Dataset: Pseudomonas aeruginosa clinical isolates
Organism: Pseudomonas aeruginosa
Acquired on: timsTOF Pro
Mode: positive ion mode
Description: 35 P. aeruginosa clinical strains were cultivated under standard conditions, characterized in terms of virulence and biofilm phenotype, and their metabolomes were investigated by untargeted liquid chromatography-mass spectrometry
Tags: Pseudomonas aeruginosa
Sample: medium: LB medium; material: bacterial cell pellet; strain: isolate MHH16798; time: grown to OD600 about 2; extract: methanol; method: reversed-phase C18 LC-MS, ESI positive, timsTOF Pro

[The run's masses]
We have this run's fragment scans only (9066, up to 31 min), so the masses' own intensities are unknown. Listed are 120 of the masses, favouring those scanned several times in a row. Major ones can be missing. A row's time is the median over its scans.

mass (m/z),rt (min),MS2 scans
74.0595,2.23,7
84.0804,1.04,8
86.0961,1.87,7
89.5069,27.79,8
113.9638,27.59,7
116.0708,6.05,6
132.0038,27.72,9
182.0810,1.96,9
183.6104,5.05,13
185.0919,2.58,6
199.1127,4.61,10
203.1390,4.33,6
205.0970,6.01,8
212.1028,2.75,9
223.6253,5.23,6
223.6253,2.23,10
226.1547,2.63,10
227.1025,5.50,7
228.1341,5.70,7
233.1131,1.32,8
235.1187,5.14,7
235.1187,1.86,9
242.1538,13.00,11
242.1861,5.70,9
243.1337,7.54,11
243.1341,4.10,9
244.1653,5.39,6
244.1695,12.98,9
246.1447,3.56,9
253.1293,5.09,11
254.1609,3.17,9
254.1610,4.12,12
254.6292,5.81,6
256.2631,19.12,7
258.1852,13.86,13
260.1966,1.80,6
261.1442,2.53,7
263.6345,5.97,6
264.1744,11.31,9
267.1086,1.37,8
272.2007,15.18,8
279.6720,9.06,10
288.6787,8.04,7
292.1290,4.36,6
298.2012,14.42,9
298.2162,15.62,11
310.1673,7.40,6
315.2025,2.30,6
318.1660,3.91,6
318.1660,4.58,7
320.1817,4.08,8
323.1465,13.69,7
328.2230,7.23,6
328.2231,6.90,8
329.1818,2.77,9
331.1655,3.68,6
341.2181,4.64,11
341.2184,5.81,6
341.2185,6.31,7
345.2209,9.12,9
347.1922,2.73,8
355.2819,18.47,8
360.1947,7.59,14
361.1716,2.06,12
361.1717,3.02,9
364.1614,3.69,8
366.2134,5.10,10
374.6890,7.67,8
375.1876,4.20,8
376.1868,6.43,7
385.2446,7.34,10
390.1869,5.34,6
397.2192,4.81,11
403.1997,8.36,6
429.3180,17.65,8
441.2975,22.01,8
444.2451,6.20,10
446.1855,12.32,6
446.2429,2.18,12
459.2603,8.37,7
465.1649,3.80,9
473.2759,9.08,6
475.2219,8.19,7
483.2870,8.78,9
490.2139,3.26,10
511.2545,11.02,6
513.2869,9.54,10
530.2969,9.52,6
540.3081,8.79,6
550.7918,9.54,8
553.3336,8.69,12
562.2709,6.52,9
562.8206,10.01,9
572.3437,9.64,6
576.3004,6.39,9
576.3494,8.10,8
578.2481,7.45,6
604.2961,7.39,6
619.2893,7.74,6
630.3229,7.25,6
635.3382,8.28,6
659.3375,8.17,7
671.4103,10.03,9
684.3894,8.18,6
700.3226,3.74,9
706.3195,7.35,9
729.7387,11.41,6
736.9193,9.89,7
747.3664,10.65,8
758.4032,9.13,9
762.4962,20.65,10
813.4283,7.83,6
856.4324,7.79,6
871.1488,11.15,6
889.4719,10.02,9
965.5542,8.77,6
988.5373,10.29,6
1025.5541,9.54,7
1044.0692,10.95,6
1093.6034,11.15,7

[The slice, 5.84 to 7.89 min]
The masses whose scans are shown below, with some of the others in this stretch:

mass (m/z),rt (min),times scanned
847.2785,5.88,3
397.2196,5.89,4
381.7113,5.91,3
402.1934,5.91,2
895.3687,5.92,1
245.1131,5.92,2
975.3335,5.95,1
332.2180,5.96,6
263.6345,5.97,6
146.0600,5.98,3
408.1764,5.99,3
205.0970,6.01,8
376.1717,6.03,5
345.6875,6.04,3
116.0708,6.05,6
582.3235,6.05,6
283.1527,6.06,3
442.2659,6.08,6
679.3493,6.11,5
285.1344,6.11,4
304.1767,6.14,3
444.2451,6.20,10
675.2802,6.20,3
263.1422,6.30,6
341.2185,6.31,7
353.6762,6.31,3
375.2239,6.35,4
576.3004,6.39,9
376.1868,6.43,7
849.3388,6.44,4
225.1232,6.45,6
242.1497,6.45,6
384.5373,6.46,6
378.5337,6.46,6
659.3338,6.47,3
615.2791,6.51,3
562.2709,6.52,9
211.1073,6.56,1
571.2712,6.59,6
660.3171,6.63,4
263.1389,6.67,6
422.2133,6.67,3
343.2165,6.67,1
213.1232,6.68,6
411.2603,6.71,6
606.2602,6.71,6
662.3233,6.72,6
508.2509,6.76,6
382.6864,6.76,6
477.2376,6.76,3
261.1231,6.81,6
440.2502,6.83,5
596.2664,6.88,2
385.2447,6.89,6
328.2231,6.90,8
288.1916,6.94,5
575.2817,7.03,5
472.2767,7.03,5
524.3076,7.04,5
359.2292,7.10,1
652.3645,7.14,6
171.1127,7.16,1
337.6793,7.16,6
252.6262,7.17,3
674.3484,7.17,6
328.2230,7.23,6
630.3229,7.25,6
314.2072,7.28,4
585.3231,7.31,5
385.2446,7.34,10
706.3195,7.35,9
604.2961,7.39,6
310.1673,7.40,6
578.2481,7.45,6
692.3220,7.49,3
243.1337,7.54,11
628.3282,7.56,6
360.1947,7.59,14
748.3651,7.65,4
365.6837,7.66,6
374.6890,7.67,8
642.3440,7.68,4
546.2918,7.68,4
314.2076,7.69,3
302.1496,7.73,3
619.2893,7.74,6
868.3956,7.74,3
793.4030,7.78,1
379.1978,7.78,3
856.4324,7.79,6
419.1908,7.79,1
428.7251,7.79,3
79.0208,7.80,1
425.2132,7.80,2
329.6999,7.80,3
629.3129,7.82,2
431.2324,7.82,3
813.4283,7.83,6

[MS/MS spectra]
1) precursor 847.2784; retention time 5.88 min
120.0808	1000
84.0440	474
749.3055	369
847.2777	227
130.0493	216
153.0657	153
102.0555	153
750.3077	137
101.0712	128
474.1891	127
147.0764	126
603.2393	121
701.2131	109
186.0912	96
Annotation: Small ions: 153.0657 C7H9N2O2+, 147.0764 C5H11N2O3+, 130.0493 C5H8NO3+, 120.0808 C8H10N+, 102.0555 C4H8NO2+, 101.0712 C4H9N2O+, 84.0440 C4H6NO+.

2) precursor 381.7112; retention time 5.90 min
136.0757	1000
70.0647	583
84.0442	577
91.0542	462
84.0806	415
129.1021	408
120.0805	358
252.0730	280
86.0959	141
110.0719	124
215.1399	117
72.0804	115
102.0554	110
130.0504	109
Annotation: Small ions: 136.0757 C8H10NO+, 130.0504 C5H8NO3+, 129.1021 C6H13N2O+, 120.0805 C8H10N+, 102.0554 C4H8NO2+, 91.0542 C7H7+, 86.0959 C5H12N+, 84.0806 C5H10N+, 84.0442 C4H6NO+, 72.0804 C4H10N+, 70.0647 C4H8N+.

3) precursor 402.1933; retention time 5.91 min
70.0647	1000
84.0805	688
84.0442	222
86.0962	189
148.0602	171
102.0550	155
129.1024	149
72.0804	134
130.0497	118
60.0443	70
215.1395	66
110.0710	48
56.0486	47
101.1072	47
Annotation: Small ions: 130.0497 C5H8NO3+, 129.1024 C6H13N2O+, 102.0550 C4H8NO2+, 86.0962 C5H12N+, 84.0805 C5H10N+, 84.0442 C4H6NO+, 72.0804 C4H10N+, 70.0647 C4H8N+, 60.0443 C2H6NO+.

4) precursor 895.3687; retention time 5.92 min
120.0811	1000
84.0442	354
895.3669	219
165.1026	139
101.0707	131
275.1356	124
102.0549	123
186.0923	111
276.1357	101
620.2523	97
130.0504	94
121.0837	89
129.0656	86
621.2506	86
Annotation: Small ions: 165.1026 C9H13N2O+, 130.0504 C5H8NO3+, 129.0656 C5H9N2O2+, 120.0811 C8H10N+, 102.0549 C4H8NO2+, 101.0707 C4H9N2O+, 84.0442 C4H6NO+.

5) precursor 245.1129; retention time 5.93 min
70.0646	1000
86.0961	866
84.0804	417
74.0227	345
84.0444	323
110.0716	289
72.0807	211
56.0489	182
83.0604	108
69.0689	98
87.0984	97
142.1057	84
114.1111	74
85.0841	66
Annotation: Likely formula C10H16N2O5 ([M+H]+, ion C10H17N2O5+).
Assigned peaks: 86.0961 C5H12N+; 84.0804 C5H10N+; 84.0444 C4H6NO+; 83.0604 C4H7N2+; 74.0227 C2H4NO2+; 72.0807 C4H10N+; 70.0646 C4H8N+; 69.0689 C5H9+; 56.0489 C3H6N+

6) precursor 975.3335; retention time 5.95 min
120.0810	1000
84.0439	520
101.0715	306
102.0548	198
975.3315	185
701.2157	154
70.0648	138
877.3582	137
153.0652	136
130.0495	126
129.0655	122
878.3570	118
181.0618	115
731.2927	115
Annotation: Mass differences fit H3PO4 to 877.3582. Small ions: 130.0495 C5H8NO3+, 129.0655 C5H9N2O2+, 120.0810 C8H10N+, 102.0548 C4H8NO2+, 101.0715 C4H9N2O+, 84.0439 C4H6NO+, 70.0648 C4H8N+.

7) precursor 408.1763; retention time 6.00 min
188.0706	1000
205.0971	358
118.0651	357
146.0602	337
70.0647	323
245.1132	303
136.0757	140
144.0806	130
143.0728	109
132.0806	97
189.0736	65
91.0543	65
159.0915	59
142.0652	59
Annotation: Likely formula C19H25N3O7 ([M+H]+, ion C19H26N3O7+).
Assigned peaks: 245.1132 C10H17N2O5+; 205.0971 C11H13N2O2+; 188.0706 C11H10NO2+; 159.0915 C10H11N2+; 146.0602 C9H8NO+; 144.0806 C10H10N+; 143.0728 C10H9N+•; 142.0652 C10H8N+; 136.0757 C8H10NO+; 132.0806 C9H10N+; 118.0651 C8H8N+; 91.0543 C7H7+; 70.0647 C4H8N+

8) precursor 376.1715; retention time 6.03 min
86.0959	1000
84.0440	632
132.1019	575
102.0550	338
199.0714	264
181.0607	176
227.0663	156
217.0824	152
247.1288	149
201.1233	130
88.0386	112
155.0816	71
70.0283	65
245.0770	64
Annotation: [M+H]+ of C15H25N3O8; a weak lead is Glu-Asp-Ile, CCC(C)C(NC(=O)C(CC(=O)O)NC(=O)C(N)CCC(=O)O)C(=O)O or something close to it. Class: Polypeptides.
Structure candidates for C15H25N3O8 [M+H]+, most likely first: Glu-Asp-Ile, CCC(C)C(NC(=O)C(CC(=O)O)NC(=O)C(N)CCC(=O)O)C(=O)O: 28%; Glu-Asp-Leu, CC(C)CC(NC(=O)C(CC(=O)O)NC(=O)C(N)CCC(=O)O)C(=O)O: 5%; other: 67%
Assigned peaks: 247.1288 C10H19N2O5+; 245.0770 C9H13N2O6+; 227.0663 C9H11N2O5+; 217.0824 C8H13N2O5+; 201.1233 C9H17N2O3+; 199.0714 C8H11N2O4+; 181.0607 C8H9N2O3+; 155.0816 C7H11N2O2+; 132.1019 C6H14NO2+; 102.0550 C4H8NO2+; 88.0386 C3H6NO2+; 86.0959 C5H12N+; 84.0440 C4H6NO+; 70.0283 C3H4NO+

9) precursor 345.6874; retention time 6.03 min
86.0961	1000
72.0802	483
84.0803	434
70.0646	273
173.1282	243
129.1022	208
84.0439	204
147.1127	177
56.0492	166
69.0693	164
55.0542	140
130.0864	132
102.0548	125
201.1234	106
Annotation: Small ions: 130.0864 C6H12NO2+, 129.1022 C6H13N2O+, 102.0548 C4H8NO2+, 86.0961 C5H12N+, 84.0803 C5H10N+, 84.0439 C4H6NO+, 72.0802 C4H10N+, 70.0646 C4H8N+, 69.0693 C5H9+, 56.0492 C3H6N+, 55.0542 C4H7+.

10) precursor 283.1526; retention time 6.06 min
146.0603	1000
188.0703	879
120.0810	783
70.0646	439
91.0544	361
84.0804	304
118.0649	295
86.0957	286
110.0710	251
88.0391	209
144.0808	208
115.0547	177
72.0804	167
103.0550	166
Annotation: Small ions: 144.0808 C10H10N+, 120.0810 C8H10N+, 118.0649 C8H8N+, 115.0547 C9H7+, 110.0710 C5H8N3+, 91.0544 C7H7+, 88.0391 C3H6NO2+, 84.0804 C5H10N+, 72.0804 C4H10N+, 70.0646 C4H8N+.

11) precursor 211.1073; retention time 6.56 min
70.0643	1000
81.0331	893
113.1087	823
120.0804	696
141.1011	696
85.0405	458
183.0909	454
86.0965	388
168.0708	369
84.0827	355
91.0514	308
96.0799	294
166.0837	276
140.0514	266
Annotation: [M+H]+ of C10H14N2O3; best candidate, uncertain: Aprobarbital, C=CCC1(C(C)C)C(=O)NC(=O)NC1=O.

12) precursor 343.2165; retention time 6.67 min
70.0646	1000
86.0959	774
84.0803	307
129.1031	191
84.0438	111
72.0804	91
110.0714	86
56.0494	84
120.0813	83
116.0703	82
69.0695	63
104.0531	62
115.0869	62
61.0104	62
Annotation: Small ions: 120.0813 C8H10N+, 116.0703 C5H10NO2+, 115.0869 C5H11N2O+, 110.0714 C5H8N3+, 86.0959 C5H12N+, 84.0803 C5H10N+, 72.0804 C4H10N+, 70.0646 C4H8N+, 69.0695 C5H9+, 56.0494 C3H6N+.

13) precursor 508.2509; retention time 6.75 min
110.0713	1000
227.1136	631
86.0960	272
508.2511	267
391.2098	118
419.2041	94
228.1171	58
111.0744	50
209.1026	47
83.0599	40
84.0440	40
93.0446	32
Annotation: Likely formula C22H33N7O7 ([M+H]+, ion C22H34N7O7+). Class: Polypeptides.
Structure candidates for C22H33N7O7 [M+H]+, most likely first: CCC(C)C(NC(=O)CNC(=O)C1CCC(=O)N1)C(=O)NC(Cc1cnc[nH]1)C(=O)NC(C)C(=O)O (in silico): 21%; other: 79%
Assigned peaks: 508.2511 C22H34N7O7+ precursor; 419.2041 C19H27N6O5+ (C3H7NO2 lost); 391.2098 C18H27N6O4+; 227.1136 C9H15N4O3+; 110.0713 C5H8N3+; 86.0960 C5H12N+; 83.0599 C4H7N2+

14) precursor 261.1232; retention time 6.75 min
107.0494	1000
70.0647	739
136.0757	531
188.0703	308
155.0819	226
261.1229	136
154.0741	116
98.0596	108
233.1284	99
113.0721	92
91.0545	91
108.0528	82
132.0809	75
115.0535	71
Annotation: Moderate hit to cyclo(tyrosyl-prolyl), O=C1C(Cc2ccc(O)cc2)N=C(O)C2CCCN12; C14H16N2O3 as [M+H]+. The formula is firmer than the structure.
Assigned peaks: 261.1229 C14H17N2O3+ precursor; 233.1284 C13H17N2O2+ (CO lost); 155.0819 C7H11N2O2+; 154.0741 C7H10N2O2+•; 136.0757 C8H10NO+; 107.0494 C7H7O+; 98.0596 C5H8NO+; 91.0545 C7H7+; 70.0647 C4H8N+

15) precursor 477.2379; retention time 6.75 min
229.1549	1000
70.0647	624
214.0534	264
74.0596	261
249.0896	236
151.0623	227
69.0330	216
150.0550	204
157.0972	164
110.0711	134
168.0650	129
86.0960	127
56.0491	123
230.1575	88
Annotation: Composition C20H37N4O7S+; not identified further. Class: Polypeptides.
Assigned peaks: 229.1549 C11H21N2O3+; 214.0534 C9H12NO3S+; 168.0650 C8H10NO3+; 157.0972 C7H13N2O2+; 151.0623 C6H7N4O+; 150.0550 C8H8NO2+; 110.0711 C5H8N3+; 86.0960 C5H12N+; 74.0596 C3H8NO+; 70.0647 C4H8N+; 69.0330 C4H5O+; 56.0491 C3H6N+

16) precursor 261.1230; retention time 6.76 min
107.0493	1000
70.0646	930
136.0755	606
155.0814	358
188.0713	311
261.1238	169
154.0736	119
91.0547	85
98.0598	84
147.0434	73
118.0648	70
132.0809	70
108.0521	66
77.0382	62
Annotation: [M+H]+ of C14H16N2O3. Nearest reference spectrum cyclo(tyrosyl-prolyl), O=C1C(Cc2ccc(O)cc2)N=C(O)C2CCCN12; the fit is partial, so an isomer is as likely.
Assigned peaks: 261.1238 C14H17N2O3+ precursor; 155.0814 C7H11N2O2+; 154.0736 C7H10N2O2+•; 147.0434 C9H7O2+; 136.0755 C8H10NO+; 118.0648 C8H8N+; 107.0493 C7H7O+; 98.0598 C5H8NO+; 91.0547 C7H7+; 77.0382 C6H5+; 70.0646 C4H8N+

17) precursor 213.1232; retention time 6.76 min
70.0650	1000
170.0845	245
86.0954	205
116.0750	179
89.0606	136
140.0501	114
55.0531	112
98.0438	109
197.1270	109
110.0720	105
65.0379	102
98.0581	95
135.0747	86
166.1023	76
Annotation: Likely formula C10H16N2O3 ([M+H]+, ion C10H17N2O3+).
Assigned peaks: 89.0606 C4H9O2+; 70.0650 C4H8N+; 65.0379 C5H5+

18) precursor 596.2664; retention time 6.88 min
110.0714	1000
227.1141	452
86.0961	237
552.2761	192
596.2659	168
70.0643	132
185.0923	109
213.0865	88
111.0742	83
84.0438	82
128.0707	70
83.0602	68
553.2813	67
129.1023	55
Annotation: Mass differences fit CO2 to 552.2761. Small ions: 129.1023 C6H13N2O+, 128.0707 C6H10NO2+, 110.0714 C5H8N3+, 86.0961 C5H12N+, 84.0438 C4H6NO+, 83.0602 C4H7N2+.

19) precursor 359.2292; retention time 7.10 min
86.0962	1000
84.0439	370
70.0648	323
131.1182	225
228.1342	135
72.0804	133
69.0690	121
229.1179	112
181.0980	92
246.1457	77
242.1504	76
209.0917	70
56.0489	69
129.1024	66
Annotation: [M+H]+ of C16H30N4O5; a weak lead is Ile-Gln-Val, CCC(C)C(N)C(=O)NC(CCC(N)=O)C(=O)NC(C(=O)O)C(C)C or something close to it.
Structure candidates for C16H30N4O5 [M+H]+, most likely first: Ile-Gln-Val, CCC(C)C(N)C(=O)NC(CCC(N)=O)C(=O)NC(C(=O)O)C(C)C: 38%; Leu-Gln-Val, CC(C)CC(N)C(=O)NC(CCC(N)=O)C(=O)NC(C(=O)O)C(C)C: 11%; other: 51%
Assigned peaks: 246.1457 C10H20N3O4+; 242.1504 C11H20N3O3+; 229.1179 C10H17N2O4+; 228.1342 C10H18N3O3+; 181.0980 C9H13N2O2+; 131.1182 C6H15N2O+; 129.1024 C6H13N2O+; 86.0962 C5H12N+; 84.0439 C4H6NO+; 72.0804 C4H10N+; 70.0648 C4H8N+; 69.0690 C5H9+; 56.0489 C3H6N+

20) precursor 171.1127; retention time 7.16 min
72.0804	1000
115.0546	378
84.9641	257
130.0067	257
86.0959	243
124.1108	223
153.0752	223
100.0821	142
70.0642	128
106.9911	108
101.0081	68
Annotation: Likely formula C8H14N2O2 ([M+H]+, ion C8H15N2O2+).

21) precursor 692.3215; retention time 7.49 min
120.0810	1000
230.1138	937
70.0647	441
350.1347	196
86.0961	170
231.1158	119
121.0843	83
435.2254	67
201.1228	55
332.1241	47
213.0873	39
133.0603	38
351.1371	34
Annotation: Likely formula C31H45N7O11 ([M+H]+, ion C31H46N7O11+).
Structure candidates for C31H45N7O11 [M+H]+, most likely first: CCC(C)C(NC(=O)C(CC(=O)O)NC(=O)C(CO)NC(=O)C(N)Cc1ccccc1)C(=O)N1CCCC1C(=O)NC(CC(N)=O)C(=O)O (in silico): 16%; other: 84%
Assigned peaks: 350.1347 C16H20N3O6+; 332.1241 C16H18N3O5+; 230.1138 C9H16N3O4+; 201.1228 C9H17N2O3+; 120.0810 C8H10N+; 86.0961 C5H12N+; 70.0647 C4H8N+

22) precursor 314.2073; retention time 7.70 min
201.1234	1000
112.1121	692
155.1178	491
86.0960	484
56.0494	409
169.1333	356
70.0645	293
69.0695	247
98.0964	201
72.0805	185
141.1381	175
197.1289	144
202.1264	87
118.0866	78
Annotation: Likely formula C15H27N3O4 ([M+H]+, ion C15H28N3O4+).
Assigned peaks: 201.1234 C9H17N2O3+; 197.1289 C10H17N2O2+; 169.1333 C9H17N2O+; 155.1178 C8H15N2O+; 141.1381 C8H17N2+; 118.0866 C5H12NO2+; 112.1121 C7H14N+; 98.0964 C6H12N+; 86.0960 C5H12N+; 72.0805 C4H10N+; 70.0645 C4H8N+; 69.0695 C5H9+; 56.0494 C3H6N+

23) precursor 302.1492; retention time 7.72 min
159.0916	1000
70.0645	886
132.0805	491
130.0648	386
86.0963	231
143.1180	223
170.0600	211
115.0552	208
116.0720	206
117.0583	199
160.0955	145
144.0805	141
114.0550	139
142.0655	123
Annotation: [M+H]+ of C16H19N3O3; probably trp-pro, NC(Cc1c[nH]c2ccccc12)C(=O)N1CCCC1C(=O)O or a near isomer.
Structure candidates for C16H19N3O3 [M+H]+, most likely first: trp-pro, NC(Cc1c[nH]c2ccccc12)C(=O)N1CCCC1C(=O)O: 48%; other: 52%
Assigned peaks: 170.0600 C11H8NO+; 159.0916 C10H11N2+; 144.0805 C10H10N+; 143.1180 C7H15N2O+; 142.0655 C10H8N+; 132.0805 C9H10N+; 130.0648 C9H8N+; 117.0583 C8H7N+•; 115.0552 C9H7+; 114.0550 C5H8NO2+; 86.0963 C5H12N+; 70.0645 C4H8N+

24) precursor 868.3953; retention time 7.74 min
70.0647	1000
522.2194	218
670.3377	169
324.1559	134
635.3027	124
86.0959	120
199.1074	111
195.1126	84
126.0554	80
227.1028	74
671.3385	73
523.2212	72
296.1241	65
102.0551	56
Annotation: Small ions: 126.0554 C6H8NO2+, 102.0551 C4H8NO2+, 86.0959 C5H12N+, 70.0647 C4H8N+.

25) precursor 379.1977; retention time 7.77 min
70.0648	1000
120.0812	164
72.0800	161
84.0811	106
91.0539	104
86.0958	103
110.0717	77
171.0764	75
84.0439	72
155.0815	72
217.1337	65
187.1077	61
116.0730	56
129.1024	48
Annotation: Ion formula probably C18H27N4O5+. A better scan would help confirm this.
Assigned peaks: 217.1337 C13H17N2O+; 187.1077 C8H15N2O3+; 171.0764 C7H11N2O3+; 155.0815 C7H11N2O2+; 129.1024 C6H13N2O+; 120.0812 C8H10N+; 110.0717 C5H8N3+; 91.0539 C7H7+; 86.0958 C5H12N+; 84.0811 C5H10N+; 84.0439 C4H6NO+; 72.0800 C4H10N+; 70.0648 C4H8N+

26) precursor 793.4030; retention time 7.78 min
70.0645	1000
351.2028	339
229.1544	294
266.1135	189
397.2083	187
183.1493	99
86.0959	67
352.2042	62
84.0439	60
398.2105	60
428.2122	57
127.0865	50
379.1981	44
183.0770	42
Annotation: Small ions: 86.0959 C5H12N+, 84.0439 C4H6NO+.

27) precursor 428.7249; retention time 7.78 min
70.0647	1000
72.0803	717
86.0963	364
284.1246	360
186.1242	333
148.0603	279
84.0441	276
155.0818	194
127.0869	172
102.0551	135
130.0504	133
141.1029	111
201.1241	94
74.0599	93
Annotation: Small ions: 155.0818 C7H11N2O2+, 141.1029 C7H13N2O+, 130.0504 C5H8NO3+, 127.0869 C6H11N2O+, 102.0551 C4H8NO2+, 86.0963 C5H12N+, 84.0441 C4H6NO+, 74.0599 C3H8NO+, 72.0803 C4H10N+, 70.0647 C4H8N+.

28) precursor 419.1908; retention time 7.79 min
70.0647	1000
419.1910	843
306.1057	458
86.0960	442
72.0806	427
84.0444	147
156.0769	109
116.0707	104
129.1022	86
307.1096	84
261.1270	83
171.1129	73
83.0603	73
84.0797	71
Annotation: Likely formula C18H28N4O6 ([M+Na]+, ion C18H28N4NaO6+). A better scan would help confirm this.
Assigned peaks: 419.1910 C18H28N4NaO6+ precursor; 306.1057 C12H17N3NaO5+; 171.1129 C8H15N2O2+; 156.0769 C6H10N3O2+; 129.1022 C6H13N2O+; 116.0707 C5H10NO2+; 86.0960 C5H12N+; 84.0444 C4H6NO+; 83.0603 C4H7N2+; 72.0806 C4H10N+; 70.0647 C4H8N+

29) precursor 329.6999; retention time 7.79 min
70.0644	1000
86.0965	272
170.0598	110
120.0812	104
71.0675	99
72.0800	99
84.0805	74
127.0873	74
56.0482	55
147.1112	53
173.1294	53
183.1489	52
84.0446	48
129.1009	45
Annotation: Small ions: 120.0812 C8H10N+, 86.0965 C5H12N+, 84.0805 C5H10N+.

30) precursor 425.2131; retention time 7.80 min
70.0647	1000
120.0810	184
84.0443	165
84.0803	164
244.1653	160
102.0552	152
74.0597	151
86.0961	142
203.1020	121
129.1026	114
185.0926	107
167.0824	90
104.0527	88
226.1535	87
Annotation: Ion formula probably C18H29N6O6+. This spectrum alone may not be enough to confirm it.
Structure candidates for C18H28N6O6 [M+H]+, most likely first: Ser-Arg-Tyr, NC(N)=NCCCC(NC(=O)C(N)CO)C(=O)NC(Cc1ccc(O)cc1)C(=O)O: 22%; other: 78%
Assigned peaks: 244.1653 C11H22N3O3+; 203.1020 C8H15N2O4+; 185.0926 C8H13N2O3+; 167.0824 C8H11N2O2+; 129.1026 C6H13N2O+; 120.0810 C8H10N+; 102.0552 C4H8NO2+; 86.0961 C5H12N+; 84.0803 C5H10N+; 84.0443 C4H6NO+; 74.0597 C3H8NO+; 70.0647 C4H8N+

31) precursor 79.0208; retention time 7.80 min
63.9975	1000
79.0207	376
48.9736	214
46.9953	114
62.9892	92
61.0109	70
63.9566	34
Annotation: Likely Dimethyl sulfoxide, C[S+](C)[O-] (C2H6OS, [M+H]+).
Structure candidates for C2H6OS [M+H]+, most likely first: Dimethyl sulfoxide, C[S+](C)[O-]: 77%; other: 23%
Assigned peaks: 79.0207 C2H7OS+ precursor; 62.9892 CH3OS+ (CH4 lost); 61.0109 C2H5S+ (H2O lost); 48.9736 HOS+ (C2H6 lost); 46.9953 CH3S+ (CH4O lost)

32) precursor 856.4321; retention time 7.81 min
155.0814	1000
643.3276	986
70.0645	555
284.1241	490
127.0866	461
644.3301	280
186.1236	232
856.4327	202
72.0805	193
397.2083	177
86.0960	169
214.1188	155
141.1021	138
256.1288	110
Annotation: Small ions: 155.0814 C7H11N2O2+, 141.1021 C7H13N2O+, 127.0866 C6H11N2O+, 86.0960 C5H12N+, 72.0805 C4H10N+, 70.0645 C4H8N+.

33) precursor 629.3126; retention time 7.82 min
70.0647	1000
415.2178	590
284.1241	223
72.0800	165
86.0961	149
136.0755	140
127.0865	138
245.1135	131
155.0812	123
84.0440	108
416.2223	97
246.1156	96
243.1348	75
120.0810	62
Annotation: Likely formula C27H44N6O11 ([M+H]+, ion C27H45N6O11+).
Assigned peaks: 284.1241 C12H18N3O5+; 245.1135 C10H17N2O5+; 155.0812 C7H11N2O2+; 136.0755 C8H10NO+; 127.0865 C6H11N2O+; 120.0810 C8H10N+; 86.0961 C5H12N+; 84.0440 C4H6NO+; 72.0800 C4H10N+; 70.0647 C4H8N+

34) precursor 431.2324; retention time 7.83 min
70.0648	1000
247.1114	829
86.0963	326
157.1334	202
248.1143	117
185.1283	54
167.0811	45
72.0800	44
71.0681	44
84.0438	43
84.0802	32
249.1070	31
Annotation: Likely formula C19H34N4O5S ([M+H]+, ion C19H35N4O5S+). Class: Polypeptides.
Structure candidates for C19H34N4O5S [M+H]+, most likely first: CCC(C)C(NC(=O)C(C)N)C(=O)N1CCCC1C(=O)NC(CCSC)C(=O)O: 26%; CSCCC(NC(=O)C1CCCN1C(=O)C(CC(C)C)NC(=O)C(C)N)C(=O)O: 16%; other: 58%
Assigned peaks: 247.1114 C10H19N2O3S+; 185.1283 C9H17N2O2+; 167.0811 C8H11N2O2+; 157.1334 C8H17N2O+; 86.0963 C5H12N+; 84.0438 C4H6NO+; 72.0800 C4H10N+; 70.0648 C4H8N+

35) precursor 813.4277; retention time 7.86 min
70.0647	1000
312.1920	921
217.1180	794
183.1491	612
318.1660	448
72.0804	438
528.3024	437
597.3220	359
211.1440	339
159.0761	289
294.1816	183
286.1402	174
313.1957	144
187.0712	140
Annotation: Small ions: 159.0761 C6H11N2O3+, 72.0804 C4H10N+, 70.0647 C4H8N+.

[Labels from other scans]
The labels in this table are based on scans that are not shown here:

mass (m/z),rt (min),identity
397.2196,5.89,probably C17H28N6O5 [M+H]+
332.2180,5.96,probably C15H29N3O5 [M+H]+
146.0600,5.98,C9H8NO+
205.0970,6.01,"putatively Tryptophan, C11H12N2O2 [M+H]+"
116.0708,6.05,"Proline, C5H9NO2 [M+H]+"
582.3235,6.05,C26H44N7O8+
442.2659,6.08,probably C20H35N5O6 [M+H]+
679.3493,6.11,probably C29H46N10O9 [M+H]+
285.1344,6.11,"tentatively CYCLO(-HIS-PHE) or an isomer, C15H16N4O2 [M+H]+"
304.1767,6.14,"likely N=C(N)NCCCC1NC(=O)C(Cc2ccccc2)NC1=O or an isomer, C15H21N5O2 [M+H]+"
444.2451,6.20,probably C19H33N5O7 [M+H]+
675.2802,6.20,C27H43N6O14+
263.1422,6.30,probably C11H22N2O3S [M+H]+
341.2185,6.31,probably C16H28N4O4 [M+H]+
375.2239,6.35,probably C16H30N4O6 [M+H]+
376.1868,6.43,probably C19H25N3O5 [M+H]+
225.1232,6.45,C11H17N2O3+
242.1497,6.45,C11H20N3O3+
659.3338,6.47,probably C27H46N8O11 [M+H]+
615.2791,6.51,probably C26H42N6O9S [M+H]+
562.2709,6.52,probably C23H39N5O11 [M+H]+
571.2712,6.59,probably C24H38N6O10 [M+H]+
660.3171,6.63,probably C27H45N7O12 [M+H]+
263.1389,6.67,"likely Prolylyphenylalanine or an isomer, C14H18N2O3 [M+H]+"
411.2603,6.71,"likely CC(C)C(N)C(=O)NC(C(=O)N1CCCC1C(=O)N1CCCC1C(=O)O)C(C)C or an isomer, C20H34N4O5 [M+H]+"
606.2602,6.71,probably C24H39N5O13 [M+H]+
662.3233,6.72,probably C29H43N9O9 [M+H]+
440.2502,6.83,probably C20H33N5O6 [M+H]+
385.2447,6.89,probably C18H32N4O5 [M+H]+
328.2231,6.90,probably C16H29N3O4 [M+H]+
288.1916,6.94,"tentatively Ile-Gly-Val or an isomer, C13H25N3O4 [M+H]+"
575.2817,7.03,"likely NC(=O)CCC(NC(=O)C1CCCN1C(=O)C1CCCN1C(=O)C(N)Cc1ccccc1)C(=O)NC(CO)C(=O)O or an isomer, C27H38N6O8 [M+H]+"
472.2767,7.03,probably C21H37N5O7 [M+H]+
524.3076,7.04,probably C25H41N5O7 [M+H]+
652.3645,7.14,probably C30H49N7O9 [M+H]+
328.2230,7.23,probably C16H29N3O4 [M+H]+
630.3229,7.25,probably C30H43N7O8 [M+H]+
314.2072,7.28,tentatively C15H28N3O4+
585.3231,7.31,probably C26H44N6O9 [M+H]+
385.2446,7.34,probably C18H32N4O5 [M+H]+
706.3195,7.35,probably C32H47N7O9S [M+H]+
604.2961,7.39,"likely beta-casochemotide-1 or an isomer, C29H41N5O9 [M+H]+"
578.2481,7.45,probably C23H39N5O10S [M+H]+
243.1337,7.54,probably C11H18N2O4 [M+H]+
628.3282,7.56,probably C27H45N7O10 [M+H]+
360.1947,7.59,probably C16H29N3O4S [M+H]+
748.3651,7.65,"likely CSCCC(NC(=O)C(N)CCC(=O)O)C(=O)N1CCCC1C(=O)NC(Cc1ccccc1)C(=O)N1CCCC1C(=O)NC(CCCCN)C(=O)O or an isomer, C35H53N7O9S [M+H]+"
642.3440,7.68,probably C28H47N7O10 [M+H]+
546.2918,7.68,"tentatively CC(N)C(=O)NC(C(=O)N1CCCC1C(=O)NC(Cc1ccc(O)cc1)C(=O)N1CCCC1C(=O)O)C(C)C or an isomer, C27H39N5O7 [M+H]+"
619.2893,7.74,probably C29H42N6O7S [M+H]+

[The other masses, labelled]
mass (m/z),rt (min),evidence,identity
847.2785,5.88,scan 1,not assigned
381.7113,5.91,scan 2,not assigned
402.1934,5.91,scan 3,not assigned
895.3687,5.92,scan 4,not assigned
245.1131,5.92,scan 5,probably C10H16N2O5 [M+H]+
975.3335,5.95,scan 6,not assigned
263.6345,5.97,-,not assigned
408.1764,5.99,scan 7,probably C19H25N3O7 [M+H]+
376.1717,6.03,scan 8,"tentatively Glu-Asp-Ile or an isomer, C15H25N3O8 [M+H]+"
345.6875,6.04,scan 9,not assigned
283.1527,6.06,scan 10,not assigned
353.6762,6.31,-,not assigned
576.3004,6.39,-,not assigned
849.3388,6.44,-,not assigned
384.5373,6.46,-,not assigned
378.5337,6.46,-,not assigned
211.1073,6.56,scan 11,"tentatively Aprobarbital, C10H14N2O3 [M+H]+"
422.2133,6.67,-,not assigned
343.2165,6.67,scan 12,not assigned
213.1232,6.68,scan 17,probably C10H16N2O3 [M+H]+
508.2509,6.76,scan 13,probably C22H33N7O7 [M+H]+
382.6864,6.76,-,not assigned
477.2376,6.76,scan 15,C20H37N4O7S+
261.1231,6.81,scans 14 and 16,"tentatively cyclo(tyrosyl-prolyl) or an isomer, C14H16N2O3 [M+H]+"
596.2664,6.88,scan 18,not assigned
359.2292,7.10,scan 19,"tentatively Ile-Gln-Val or an isomer, C16H30N4O5 [M+H]+"
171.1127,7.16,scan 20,probably C8H14N2O2 [M+H]+
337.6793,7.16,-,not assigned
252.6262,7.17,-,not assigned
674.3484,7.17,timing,probably [M+Na]+ of the molecule that gives 652.3645 (C30H49N7O9)
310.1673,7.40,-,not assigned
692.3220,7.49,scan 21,probably C31H45N7O11 [M+H]+
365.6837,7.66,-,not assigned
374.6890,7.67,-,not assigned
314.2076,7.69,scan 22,probably C15H27N3O4 [M+H]+
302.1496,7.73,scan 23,"likely trp-pro or an isomer, C16H19N3O3 [M+H]+"
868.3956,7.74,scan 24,not assigned
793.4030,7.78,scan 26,not assigned
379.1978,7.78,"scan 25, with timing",probably [M+H-H2O]+ of the molecule that gives 419.1908 (C18H28N4O6)
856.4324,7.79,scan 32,not assigned
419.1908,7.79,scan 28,probably C18H28N4O6 [M+Na]+
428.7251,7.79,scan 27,not assigned
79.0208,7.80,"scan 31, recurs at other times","likely Dimethyl sulfoxide, C2H6OS [M+H]+, usually a lab contaminant (perhaps background, or a peak's tail)"
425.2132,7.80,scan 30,tentatively C18H29N6O6+
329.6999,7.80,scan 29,not assigned
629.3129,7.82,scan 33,probably C27H44N6O11 [M+H]+
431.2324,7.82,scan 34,probably C19H34N4O5S [M+H]+
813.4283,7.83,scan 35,not assigned

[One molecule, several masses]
- At 7.14 min, 2 masses probably come from one molecule, C30H49N7O9: 652.3645 [M+H]+ and 674.3484 [M+Na]+.
- At 7.79 min, 2 masses probably come from one molecule, C18H28N4O6: 419.1908 [M+Na]+ and 379.1978 [M+H-H2O]+.